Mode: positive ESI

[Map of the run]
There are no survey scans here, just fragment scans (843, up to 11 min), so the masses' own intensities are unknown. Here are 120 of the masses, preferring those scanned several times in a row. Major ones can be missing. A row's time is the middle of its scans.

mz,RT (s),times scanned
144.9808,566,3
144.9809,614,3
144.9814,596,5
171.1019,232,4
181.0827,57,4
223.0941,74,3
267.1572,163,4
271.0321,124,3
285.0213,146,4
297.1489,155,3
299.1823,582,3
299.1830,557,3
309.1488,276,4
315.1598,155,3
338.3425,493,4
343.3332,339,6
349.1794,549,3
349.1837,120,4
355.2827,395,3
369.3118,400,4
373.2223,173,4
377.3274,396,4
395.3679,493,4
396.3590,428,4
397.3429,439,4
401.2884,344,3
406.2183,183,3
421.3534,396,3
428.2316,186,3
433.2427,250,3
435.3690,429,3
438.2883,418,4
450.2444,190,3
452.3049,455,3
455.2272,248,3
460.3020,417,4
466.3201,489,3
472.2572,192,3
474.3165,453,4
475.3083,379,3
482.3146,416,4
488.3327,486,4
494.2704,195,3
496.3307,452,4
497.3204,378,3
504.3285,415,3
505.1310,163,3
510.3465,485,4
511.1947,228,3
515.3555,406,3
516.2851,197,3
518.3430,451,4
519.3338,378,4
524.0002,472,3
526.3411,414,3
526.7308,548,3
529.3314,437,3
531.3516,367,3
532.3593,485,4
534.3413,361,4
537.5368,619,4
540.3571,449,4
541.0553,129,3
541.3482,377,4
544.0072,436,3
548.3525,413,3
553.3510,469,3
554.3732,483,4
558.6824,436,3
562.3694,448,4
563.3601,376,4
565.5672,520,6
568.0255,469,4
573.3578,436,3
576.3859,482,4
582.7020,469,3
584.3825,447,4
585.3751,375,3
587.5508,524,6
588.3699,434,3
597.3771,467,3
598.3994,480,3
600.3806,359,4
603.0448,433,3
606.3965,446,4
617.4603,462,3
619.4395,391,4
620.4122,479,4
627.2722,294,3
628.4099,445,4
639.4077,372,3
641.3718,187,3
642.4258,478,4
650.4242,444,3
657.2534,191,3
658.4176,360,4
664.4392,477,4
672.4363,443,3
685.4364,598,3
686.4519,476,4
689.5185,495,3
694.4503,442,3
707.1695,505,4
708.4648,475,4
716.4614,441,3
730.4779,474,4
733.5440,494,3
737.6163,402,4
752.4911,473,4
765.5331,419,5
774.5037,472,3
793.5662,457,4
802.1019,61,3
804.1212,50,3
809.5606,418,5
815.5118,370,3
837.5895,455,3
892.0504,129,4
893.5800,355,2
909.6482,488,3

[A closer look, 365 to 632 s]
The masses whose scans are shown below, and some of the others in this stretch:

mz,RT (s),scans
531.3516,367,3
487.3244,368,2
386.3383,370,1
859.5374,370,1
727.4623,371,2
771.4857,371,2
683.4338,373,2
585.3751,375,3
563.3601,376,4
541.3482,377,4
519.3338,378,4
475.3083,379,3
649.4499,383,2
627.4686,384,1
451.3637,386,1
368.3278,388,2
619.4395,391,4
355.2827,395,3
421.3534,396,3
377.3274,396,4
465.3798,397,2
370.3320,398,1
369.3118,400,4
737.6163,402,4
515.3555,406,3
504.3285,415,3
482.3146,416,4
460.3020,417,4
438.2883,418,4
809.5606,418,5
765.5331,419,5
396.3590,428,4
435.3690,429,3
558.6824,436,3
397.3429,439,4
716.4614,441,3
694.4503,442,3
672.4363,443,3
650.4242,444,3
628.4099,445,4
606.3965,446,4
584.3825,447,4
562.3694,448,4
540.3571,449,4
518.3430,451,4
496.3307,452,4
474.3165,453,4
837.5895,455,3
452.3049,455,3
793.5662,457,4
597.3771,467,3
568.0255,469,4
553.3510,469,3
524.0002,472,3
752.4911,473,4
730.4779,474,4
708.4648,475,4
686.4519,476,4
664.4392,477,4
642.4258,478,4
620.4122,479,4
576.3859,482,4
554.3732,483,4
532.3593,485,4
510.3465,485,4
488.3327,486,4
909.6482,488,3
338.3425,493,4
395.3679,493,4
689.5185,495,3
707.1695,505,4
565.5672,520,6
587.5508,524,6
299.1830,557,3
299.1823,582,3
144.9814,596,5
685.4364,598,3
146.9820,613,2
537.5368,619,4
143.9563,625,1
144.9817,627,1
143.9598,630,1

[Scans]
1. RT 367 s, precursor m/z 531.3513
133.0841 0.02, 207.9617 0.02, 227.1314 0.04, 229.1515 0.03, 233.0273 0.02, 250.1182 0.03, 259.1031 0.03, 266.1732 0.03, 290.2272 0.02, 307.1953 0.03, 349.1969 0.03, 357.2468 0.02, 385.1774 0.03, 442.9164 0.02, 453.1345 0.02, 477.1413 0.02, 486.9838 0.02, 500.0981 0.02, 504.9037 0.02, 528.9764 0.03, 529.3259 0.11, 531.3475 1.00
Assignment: Ion formula probably C26H52NaO9+. This ion alone may not settle the call.

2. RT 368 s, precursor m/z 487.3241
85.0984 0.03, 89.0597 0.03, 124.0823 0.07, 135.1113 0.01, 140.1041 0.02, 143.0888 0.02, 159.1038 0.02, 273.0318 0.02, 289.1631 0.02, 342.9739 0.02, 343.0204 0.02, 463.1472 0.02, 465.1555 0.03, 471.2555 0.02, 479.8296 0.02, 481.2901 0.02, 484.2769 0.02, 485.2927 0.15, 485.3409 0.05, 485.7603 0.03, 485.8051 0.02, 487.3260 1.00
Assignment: Ion formula probably C24H48NaO8+. This ion alone may not settle the call.

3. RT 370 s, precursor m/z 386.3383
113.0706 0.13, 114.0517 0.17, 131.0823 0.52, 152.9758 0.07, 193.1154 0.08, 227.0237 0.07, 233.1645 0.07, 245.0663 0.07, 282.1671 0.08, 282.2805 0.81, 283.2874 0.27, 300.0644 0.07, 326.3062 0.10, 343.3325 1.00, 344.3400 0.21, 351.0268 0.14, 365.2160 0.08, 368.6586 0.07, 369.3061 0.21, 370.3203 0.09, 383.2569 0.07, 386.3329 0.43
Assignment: Neutral losses: HNCO to 343.3325. By mass alone: 113.0706 C5H9N2O+. No confident formula. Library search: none.

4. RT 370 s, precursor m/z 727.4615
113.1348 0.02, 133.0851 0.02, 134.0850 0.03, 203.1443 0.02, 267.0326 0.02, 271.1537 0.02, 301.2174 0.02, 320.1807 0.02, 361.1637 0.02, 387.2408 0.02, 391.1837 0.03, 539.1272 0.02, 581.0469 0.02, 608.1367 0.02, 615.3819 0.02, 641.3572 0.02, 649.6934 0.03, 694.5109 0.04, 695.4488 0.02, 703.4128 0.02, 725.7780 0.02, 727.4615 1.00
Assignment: Ion formula probably C39H67O12+. This scan alone may not settle the call.

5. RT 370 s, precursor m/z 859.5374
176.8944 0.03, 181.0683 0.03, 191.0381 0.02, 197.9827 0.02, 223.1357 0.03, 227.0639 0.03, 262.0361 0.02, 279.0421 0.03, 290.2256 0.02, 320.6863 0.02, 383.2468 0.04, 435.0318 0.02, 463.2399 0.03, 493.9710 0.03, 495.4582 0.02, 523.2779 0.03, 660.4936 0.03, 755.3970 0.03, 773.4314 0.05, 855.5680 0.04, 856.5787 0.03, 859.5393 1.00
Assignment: Ion formula probably C43H80NaO15+. This scan alone may not settle the call.

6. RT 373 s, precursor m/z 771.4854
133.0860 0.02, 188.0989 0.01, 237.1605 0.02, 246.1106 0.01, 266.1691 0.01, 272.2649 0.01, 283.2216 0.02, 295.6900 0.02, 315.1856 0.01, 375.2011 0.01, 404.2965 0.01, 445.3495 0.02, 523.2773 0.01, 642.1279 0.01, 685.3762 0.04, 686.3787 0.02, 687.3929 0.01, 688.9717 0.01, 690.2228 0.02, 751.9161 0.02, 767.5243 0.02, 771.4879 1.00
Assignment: Ion formula probably C41H71O13+. This scan alone may not settle the call.

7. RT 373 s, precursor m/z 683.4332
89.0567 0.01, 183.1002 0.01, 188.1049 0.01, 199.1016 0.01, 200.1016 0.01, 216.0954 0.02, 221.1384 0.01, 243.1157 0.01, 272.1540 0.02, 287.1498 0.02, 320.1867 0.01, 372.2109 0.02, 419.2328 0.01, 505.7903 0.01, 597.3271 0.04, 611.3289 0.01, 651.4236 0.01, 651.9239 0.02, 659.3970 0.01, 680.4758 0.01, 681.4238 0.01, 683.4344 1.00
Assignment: Ion formula probably C37H63O11+. This scan alone may not settle the call.

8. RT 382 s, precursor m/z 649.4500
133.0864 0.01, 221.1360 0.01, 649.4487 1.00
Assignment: Likely formula C32H66O11 ([M+Na]+, ion C32H66NaO11+). Likely class: Organooxygen compounds. This ion alone may not settle the call.
Peaks:
133.0864 = C6H13O3+
649.4487 = precursor

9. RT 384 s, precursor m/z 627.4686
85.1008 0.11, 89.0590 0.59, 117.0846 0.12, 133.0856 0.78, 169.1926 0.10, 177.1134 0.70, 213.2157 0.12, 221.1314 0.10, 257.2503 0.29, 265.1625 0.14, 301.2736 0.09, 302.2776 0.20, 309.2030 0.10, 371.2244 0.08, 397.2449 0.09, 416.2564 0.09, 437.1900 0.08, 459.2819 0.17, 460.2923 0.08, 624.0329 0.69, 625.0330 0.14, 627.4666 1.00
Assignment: Comes out with scan 8, and together they fit one molecule, C32H66O11, as [M+Na]+ there and [M+H]+ here. Tentatively CCCCCCCCCCCCOCCOCCOCCOCCOCCOCCOCCOCCOCCOCCO or a related isomer (C32H66O11, [M+H]+).

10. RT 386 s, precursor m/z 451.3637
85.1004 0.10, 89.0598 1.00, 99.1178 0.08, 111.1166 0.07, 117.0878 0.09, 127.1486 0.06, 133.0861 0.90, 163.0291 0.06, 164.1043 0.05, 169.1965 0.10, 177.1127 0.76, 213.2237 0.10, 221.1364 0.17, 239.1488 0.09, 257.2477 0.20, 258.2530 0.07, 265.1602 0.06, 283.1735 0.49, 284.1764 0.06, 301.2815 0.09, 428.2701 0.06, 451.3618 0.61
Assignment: Likely formula C24H50O7 ([M+H]+, ion C24H51O7+). Likely class: Organooxygen compounds.
Candidates for C24H50O7 [M+H]+, with the chance of each:
Hexaethylene glycol monododecyl ether, CCCCCCCCCCCCOCCOCCOCCOCCOCCOCCO, p=46%
other, p=54%
Peaks:
85.1004 = C6H13+
111.1166 = C8H15+
127.1486 = C9H19+
239.1488 = C10H23O6+
257.2477 = C16H33O2+
283.1735 = C12H27O7+
451.3618 = precursor

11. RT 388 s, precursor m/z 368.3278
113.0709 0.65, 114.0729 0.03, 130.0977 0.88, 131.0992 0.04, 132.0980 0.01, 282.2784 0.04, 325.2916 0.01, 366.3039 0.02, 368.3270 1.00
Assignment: Likely formula C21H41N3O2 ([M+H]+, ion C21H42N3O2+).
Candidates for C21H41N3O2 [M+H]+, with the chance of each:
CCCCCCCCCCCCCCCC(=O)NCCN1CCNC1=O (in silico), p=24%
other, p=76%
Peaks:
113.0709 = C5H9N2O+
130.0977 = C5H12N3O+
282.2784 = C18H36NO+ (C3H6N2O lost)
368.3270 = precursor

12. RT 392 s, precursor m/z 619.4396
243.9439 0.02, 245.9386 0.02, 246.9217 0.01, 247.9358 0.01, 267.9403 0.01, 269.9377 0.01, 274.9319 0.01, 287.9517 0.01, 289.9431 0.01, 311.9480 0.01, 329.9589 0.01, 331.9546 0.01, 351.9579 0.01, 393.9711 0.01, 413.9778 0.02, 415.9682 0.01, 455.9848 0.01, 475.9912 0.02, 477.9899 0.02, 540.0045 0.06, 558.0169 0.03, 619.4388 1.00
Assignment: Ion formula probably C31H64NaO10+. This ion alone may not settle the call.

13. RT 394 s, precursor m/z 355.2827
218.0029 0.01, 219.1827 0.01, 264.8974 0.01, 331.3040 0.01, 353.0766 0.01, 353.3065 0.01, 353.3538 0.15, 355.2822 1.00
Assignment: Ion formula probably C21H39O4+. This scan alone may not settle the call.

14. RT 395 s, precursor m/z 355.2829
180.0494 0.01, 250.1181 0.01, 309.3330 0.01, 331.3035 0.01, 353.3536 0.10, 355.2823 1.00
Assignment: Ion formula probably C21H39O4+. This scan alone may not settle the call.

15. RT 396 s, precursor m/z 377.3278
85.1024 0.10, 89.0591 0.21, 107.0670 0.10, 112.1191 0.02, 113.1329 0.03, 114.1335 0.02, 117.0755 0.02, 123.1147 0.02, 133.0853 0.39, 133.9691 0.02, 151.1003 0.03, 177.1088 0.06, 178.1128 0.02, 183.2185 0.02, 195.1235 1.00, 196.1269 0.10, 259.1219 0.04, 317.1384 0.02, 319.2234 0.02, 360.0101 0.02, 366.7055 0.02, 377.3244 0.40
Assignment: Ion formula probably C21H45O5+. This scan alone may not settle the call.

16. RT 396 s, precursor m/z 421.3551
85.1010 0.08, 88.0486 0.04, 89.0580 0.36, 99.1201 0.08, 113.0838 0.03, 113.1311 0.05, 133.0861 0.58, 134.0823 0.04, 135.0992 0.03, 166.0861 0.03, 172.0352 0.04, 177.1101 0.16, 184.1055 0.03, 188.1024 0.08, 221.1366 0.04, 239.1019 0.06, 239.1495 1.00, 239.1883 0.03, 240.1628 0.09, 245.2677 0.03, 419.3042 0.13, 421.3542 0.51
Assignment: By mass alone: 133.0861 C6H13O3+, 85.1010 C6H13+. Often a marker: 133.0861 (polyethylene glycol unit); isomers are possible. No confident formula. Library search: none.

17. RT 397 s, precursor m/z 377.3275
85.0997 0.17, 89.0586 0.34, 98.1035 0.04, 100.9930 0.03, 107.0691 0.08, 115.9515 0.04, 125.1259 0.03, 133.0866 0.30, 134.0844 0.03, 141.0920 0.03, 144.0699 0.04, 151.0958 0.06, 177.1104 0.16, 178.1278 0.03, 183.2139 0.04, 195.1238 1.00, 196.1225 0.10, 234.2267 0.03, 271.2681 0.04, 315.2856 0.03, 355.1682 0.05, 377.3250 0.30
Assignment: Ion formula probably C21H45O5+. This scan alone may not settle the call.

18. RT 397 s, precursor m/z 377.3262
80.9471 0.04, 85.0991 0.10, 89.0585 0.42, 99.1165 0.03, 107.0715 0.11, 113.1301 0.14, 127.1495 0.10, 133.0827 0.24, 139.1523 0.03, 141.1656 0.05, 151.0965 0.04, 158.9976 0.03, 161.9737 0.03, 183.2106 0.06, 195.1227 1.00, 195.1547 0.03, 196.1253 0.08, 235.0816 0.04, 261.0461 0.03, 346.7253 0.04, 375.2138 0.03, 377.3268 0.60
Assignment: Ion formula probably C21H45O5+. This scan alone may not settle the call.

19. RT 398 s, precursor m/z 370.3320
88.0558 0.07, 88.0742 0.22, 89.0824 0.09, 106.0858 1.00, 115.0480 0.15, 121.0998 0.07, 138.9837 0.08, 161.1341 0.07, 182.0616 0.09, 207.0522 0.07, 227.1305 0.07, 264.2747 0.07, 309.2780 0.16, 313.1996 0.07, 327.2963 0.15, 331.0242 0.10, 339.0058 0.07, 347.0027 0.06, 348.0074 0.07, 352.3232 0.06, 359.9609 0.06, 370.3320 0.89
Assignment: Ion formula C22H44NO3+; adduct and structure open.
Peaks:
106.0858 = C4H12NO2+
309.2780 = C20H37O2+ (C2H7NO lost)
370.3320 = precursor

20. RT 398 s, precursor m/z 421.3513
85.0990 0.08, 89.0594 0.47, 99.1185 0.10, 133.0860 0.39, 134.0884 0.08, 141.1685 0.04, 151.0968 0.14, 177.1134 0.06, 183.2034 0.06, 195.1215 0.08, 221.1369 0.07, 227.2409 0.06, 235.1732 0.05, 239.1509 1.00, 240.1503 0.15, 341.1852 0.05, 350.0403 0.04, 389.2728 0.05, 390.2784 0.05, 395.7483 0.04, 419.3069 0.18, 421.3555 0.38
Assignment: Ion formula C23H49O6+; adduct and structure open. This scan alone may not settle the call.

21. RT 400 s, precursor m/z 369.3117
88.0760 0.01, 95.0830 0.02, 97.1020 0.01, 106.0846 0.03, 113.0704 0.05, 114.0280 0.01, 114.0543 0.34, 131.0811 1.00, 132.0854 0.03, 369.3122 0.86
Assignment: Likely formula C21H40N2O3 ([M+H]+, ion C21H41N2O3+).
Candidates for C21H40N2O3 [M+H]+, with the chance of each:
CCCCCCCCCCCCCCCC(=O)NCCN1CCOC1=O (in silico), p=19%
other, p=81%
Peaks:
113.0704 = C5H9N2O+
114.0543 = C5H8NO2+
131.0811 = C5H11N2O2+
369.3122 = precursor

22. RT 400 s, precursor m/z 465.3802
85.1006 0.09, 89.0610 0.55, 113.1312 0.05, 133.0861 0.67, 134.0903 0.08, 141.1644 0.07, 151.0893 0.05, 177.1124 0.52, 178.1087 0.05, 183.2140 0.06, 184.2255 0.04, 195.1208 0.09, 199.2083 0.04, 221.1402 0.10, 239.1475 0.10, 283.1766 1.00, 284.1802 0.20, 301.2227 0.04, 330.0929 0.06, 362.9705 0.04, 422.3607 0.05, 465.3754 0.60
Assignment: Ion formula probably C25H53O7+. This scan alone may not settle the call.

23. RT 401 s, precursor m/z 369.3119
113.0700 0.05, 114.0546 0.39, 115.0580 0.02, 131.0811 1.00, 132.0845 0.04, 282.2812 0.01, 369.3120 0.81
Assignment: Likely formula C21H40N2O3 ([M+H]+, ion C21H41N2O3+).
Candidates for C21H40N2O3 [M+H]+, with the chance of each:
CCCCCCCCCCCCCCCC(=O)NCCN1CCOC1=O (in silico), p=19%
other, p=81%
Peaks:
113.0700 = C5H9N2O+
114.0546 = C5H8NO2+
131.0811 = C5H11N2O2+
369.3120 = precursor

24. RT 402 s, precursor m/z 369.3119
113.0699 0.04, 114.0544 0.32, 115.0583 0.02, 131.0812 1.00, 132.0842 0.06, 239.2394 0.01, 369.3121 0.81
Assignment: Likely formula C21H40N2O3 ([M+H]+, ion C21H41N2O3+).
Candidates for C21H40N2O3 [M+H]+, with the chance of each:
CCCCCCCCCCCCCCCC(=O)NCCN1CCOC1=O (in silico), p=19%
other, p=81%
Peaks:
114.0544 = C5H8NO2+
131.0812 = C5H11N2O2+
369.3121 = precursor

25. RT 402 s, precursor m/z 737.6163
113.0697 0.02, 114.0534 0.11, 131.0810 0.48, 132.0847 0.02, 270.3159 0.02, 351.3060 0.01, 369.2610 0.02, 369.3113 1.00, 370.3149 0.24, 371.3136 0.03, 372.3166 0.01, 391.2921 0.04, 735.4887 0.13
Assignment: Comes out with scan 21, and the two masses fit one molecule, C21H40N2O3, as [M+H]+ there and [2M+H]+ here. The ion is then C42H81N4O6+.
Peaks:
131.0810 = C5H11N2O2+
369.3113 = C21H41N2O3+

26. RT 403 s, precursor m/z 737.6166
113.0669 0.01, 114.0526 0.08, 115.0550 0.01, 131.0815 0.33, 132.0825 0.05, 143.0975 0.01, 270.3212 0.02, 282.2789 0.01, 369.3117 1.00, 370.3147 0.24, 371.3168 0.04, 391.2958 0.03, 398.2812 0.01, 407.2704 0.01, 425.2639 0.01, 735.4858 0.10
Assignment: Appears at about the same time as scan 21, and the two masses fit one molecule, C21H40N2O3, as [M+H]+ there and [2M+H]+ here. That would make the ion C42H81N4O6+.
Peaks:
131.0815 = C5H11N2O2+
369.3117 = C21H41N2O3+

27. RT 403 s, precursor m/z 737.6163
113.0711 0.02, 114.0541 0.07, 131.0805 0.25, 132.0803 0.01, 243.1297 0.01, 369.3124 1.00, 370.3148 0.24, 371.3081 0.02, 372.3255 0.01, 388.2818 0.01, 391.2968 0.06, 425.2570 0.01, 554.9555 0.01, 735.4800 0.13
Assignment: Appears at about the same time as scan 21, and the two masses fit one molecule, C21H40N2O3, as [M+H]+ there and [2M+H]+ here. That would make the ion C42H81N4O6+.
Peaks:
114.0541 = C5H8NO2+
131.0805 = C5H11N2O2+
369.3124 = C24H39N3+•

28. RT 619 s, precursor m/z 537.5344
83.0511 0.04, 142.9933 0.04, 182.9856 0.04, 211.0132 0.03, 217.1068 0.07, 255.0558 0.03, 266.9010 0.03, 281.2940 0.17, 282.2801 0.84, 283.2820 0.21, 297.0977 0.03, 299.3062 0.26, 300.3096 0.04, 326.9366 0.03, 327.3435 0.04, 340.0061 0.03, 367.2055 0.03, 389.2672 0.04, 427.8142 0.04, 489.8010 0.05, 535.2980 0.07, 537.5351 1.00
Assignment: Ion formula C34H69N2O2+; adduct and structure open. This scan alone may not settle the call.

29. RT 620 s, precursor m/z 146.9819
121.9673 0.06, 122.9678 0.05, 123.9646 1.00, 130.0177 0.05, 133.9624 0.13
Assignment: Likely inorganic or metal-containing ion.

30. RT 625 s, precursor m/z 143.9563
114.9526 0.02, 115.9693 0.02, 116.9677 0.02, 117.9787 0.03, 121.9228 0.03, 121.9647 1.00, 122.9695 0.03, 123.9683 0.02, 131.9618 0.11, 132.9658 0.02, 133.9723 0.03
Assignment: Likely inorganic or metal-containing ion. This scan alone may not settle the call.

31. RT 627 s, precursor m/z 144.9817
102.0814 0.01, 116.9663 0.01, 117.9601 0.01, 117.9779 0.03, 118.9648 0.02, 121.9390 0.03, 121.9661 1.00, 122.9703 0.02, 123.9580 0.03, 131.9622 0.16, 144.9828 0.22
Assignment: Likely inorganic or metal-containing ion.

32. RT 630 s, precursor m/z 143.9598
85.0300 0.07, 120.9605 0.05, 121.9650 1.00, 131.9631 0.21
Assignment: Likely inorganic or metal-containing ion. This scan alone may not settle the call.

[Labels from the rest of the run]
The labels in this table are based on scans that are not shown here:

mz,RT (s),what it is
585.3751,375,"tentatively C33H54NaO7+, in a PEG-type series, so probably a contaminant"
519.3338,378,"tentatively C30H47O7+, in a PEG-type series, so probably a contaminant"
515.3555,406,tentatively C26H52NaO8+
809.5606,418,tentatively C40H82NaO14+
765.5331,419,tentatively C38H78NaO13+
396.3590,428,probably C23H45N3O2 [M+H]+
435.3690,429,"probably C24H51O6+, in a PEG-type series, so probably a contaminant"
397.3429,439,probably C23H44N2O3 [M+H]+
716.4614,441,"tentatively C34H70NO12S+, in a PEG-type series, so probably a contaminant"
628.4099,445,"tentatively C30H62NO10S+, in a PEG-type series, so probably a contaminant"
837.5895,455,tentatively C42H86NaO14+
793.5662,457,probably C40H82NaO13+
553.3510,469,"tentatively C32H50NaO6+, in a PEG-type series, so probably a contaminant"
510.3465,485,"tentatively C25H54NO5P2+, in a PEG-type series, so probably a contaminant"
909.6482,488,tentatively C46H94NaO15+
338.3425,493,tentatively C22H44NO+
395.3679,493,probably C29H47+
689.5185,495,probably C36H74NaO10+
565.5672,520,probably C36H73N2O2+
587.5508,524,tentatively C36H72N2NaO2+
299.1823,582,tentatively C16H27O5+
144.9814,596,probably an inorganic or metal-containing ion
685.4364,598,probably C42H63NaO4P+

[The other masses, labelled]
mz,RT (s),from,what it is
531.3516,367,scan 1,tentatively C26H52NaO9+
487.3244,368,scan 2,tentatively C24H48NaO8+
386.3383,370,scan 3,not assigned
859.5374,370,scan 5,"tentatively C43H80NaO15+, in a PEG-type series, so probably a contaminant"
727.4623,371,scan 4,"tentatively C39H67O12+, in a PEG-type series, so probably a contaminant"
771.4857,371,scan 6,"tentatively C41H71O13+, in a PEG-type series, so probably a contaminant"
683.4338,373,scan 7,"tentatively C37H63O11+, in a PEG-type series, so probably a contaminant"
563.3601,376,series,"likely an ethoxylated polymer, in a series 44.026 Da apart in neutral mass"
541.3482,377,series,"likely an ethoxylated polymer, in a series 44.026 Da apart in neutral mass"
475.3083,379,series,"likely an ethoxylated polymer, in a series 44.026 Da apart in neutral mass"
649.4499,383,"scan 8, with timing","probably [M+Na]+ of the molecule that gives 627.4686 (tentatively CCCCCCCCCCCCOCCOCCOCCOCCOCCOCCOCCOCCOCCOCCO or an isomer), usually a lab contaminant"
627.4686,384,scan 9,"tentatively CCCCCCCCCCCCOCCOCCOCCOCCOCCOCCOCCOCCOCCOCCO or an isomer, C32H66O11 [M+H]+, usually a lab contaminant"
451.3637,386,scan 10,probably C24H50O7 [M+H]+
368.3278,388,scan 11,probably C21H41N3O2 [M+H]+
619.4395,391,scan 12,tentatively C31H64NaO10+
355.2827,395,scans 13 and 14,tentatively C21H39O4+
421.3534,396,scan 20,probably C23H49O6+
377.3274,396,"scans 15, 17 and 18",tentatively C21H45O5+
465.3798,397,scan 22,tentatively C25H53O7+
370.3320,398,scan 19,C22H44NO3+
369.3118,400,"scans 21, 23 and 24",probably C21H40N2O3 [M+H]+
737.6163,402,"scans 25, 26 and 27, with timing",probably [2M+H]+ of the molecule that gives 369.3118 (C21H40N2O3)
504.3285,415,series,"likely an ethoxylated polymer, in a series 44.026 Da apart in neutral mass"
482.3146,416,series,"likely an ethoxylated polymer, in a series 44.026 Da apart in neutral mass"
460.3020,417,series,"likely an ethoxylated polymer, in a series 44.026 Da apart in neutral mass"
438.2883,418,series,"likely an ethoxylated polymer, in a series 44.026 Da apart in neutral mass"
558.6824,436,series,"likely an ethoxylated polymer, in a series 44.026 Da apart in neutral mass"
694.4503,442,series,"likely an ethoxylated polymer, in a series 44.026 Da apart in neutral mass"
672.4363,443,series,"likely an ethoxylated polymer, in a series 44.026 Da apart in neutral mass"
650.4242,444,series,"likely an ethoxylated polymer, in a series 44.026 Da apart in neutral mass"
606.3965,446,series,"likely an ethoxylated polymer, in a series 44.026 Da apart in neutral mass"
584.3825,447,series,"likely an ethoxylated polymer, in a series 44.026 Da apart in neutral mass"
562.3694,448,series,"likely an ethoxylated polymer, in a series 44.026 Da apart in neutral mass"
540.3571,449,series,"likely an ethoxylated polymer, in a series 44.026 Da apart in neutral mass"
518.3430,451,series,"likely an ethoxylated polymer, in a series 44.026 Da apart in neutral mass"
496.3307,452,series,"likely an ethoxylated polymer, in a series 44.026 Da apart in neutral mass"
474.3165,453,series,"likely an ethoxylated polymer, in a series 44.026 Da apart in neutral mass"
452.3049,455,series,"likely an ethoxylated polymer, in a series 44.026 Da apart in neutral mass"
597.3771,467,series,"likely an ethoxylated polymer, in a series 44.026 Da apart in neutral mass"
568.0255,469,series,"likely an ethoxylated polymer, in a series 44.026 Da apart in neutral mass"
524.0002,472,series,"likely an ethoxylated polymer, in a series 44.026 Da apart in neutral mass"
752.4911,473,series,"likely an ethoxylated polymer, in a series 44.026 Da apart in neutral mass"
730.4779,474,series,"likely an ethoxylated polymer, in a series 44.026 Da apart in neutral mass"
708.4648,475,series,"likely an ethoxylated polymer, in a series 44.026 Da apart in neutral mass"
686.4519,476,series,"likely an ethoxylated polymer, in a series 44.026 Da apart in neutral mass"
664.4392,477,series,"likely an ethoxylated polymer, in a series 44.026 Da apart in neutral mass"
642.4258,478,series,"likely an ethoxylated polymer, in a series 44.026 Da apart in neutral mass"
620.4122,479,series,"likely an ethoxylated polymer, in a series 44.026 Da apart in neutral mass"
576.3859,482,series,"likely an ethoxylated polymer, in a series 44.026 Da apart in neutral mass"
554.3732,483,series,"likely an ethoxylated polymer, in a series 44.026 Da apart in neutral mass"
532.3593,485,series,"likely an ethoxylated polymer, in a series 44.026 Da apart in neutral mass"
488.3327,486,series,"likely an ethoxylated polymer, in a series 44.026 Da apart in neutral mass"
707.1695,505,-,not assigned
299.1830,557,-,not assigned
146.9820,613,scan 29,probably an inorganic or metal-containing ion
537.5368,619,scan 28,probably C34H69N2O2+
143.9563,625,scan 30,probably an inorganic or metal-containing ion
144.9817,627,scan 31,probably an inorganic or metal-containing ion
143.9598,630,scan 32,probably an inorganic or metal-containing ion

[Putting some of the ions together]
- At 384 s, 2 masses probably come from one molecule, tentatively CCCCCCCCCCCCOCCOCCOCCOCCOCCOCCOCCOCCOCCOCCO or an isomer (C32H66O11), usually a lab contaminant: 627.4686 [M+H]+ and 649.4499 [M+Na]+.
- At 400 s, 2 masses probably come from one molecule, C21H40N2O3: 369.3118 [M+H]+ and 737.6163 [2M+H]+.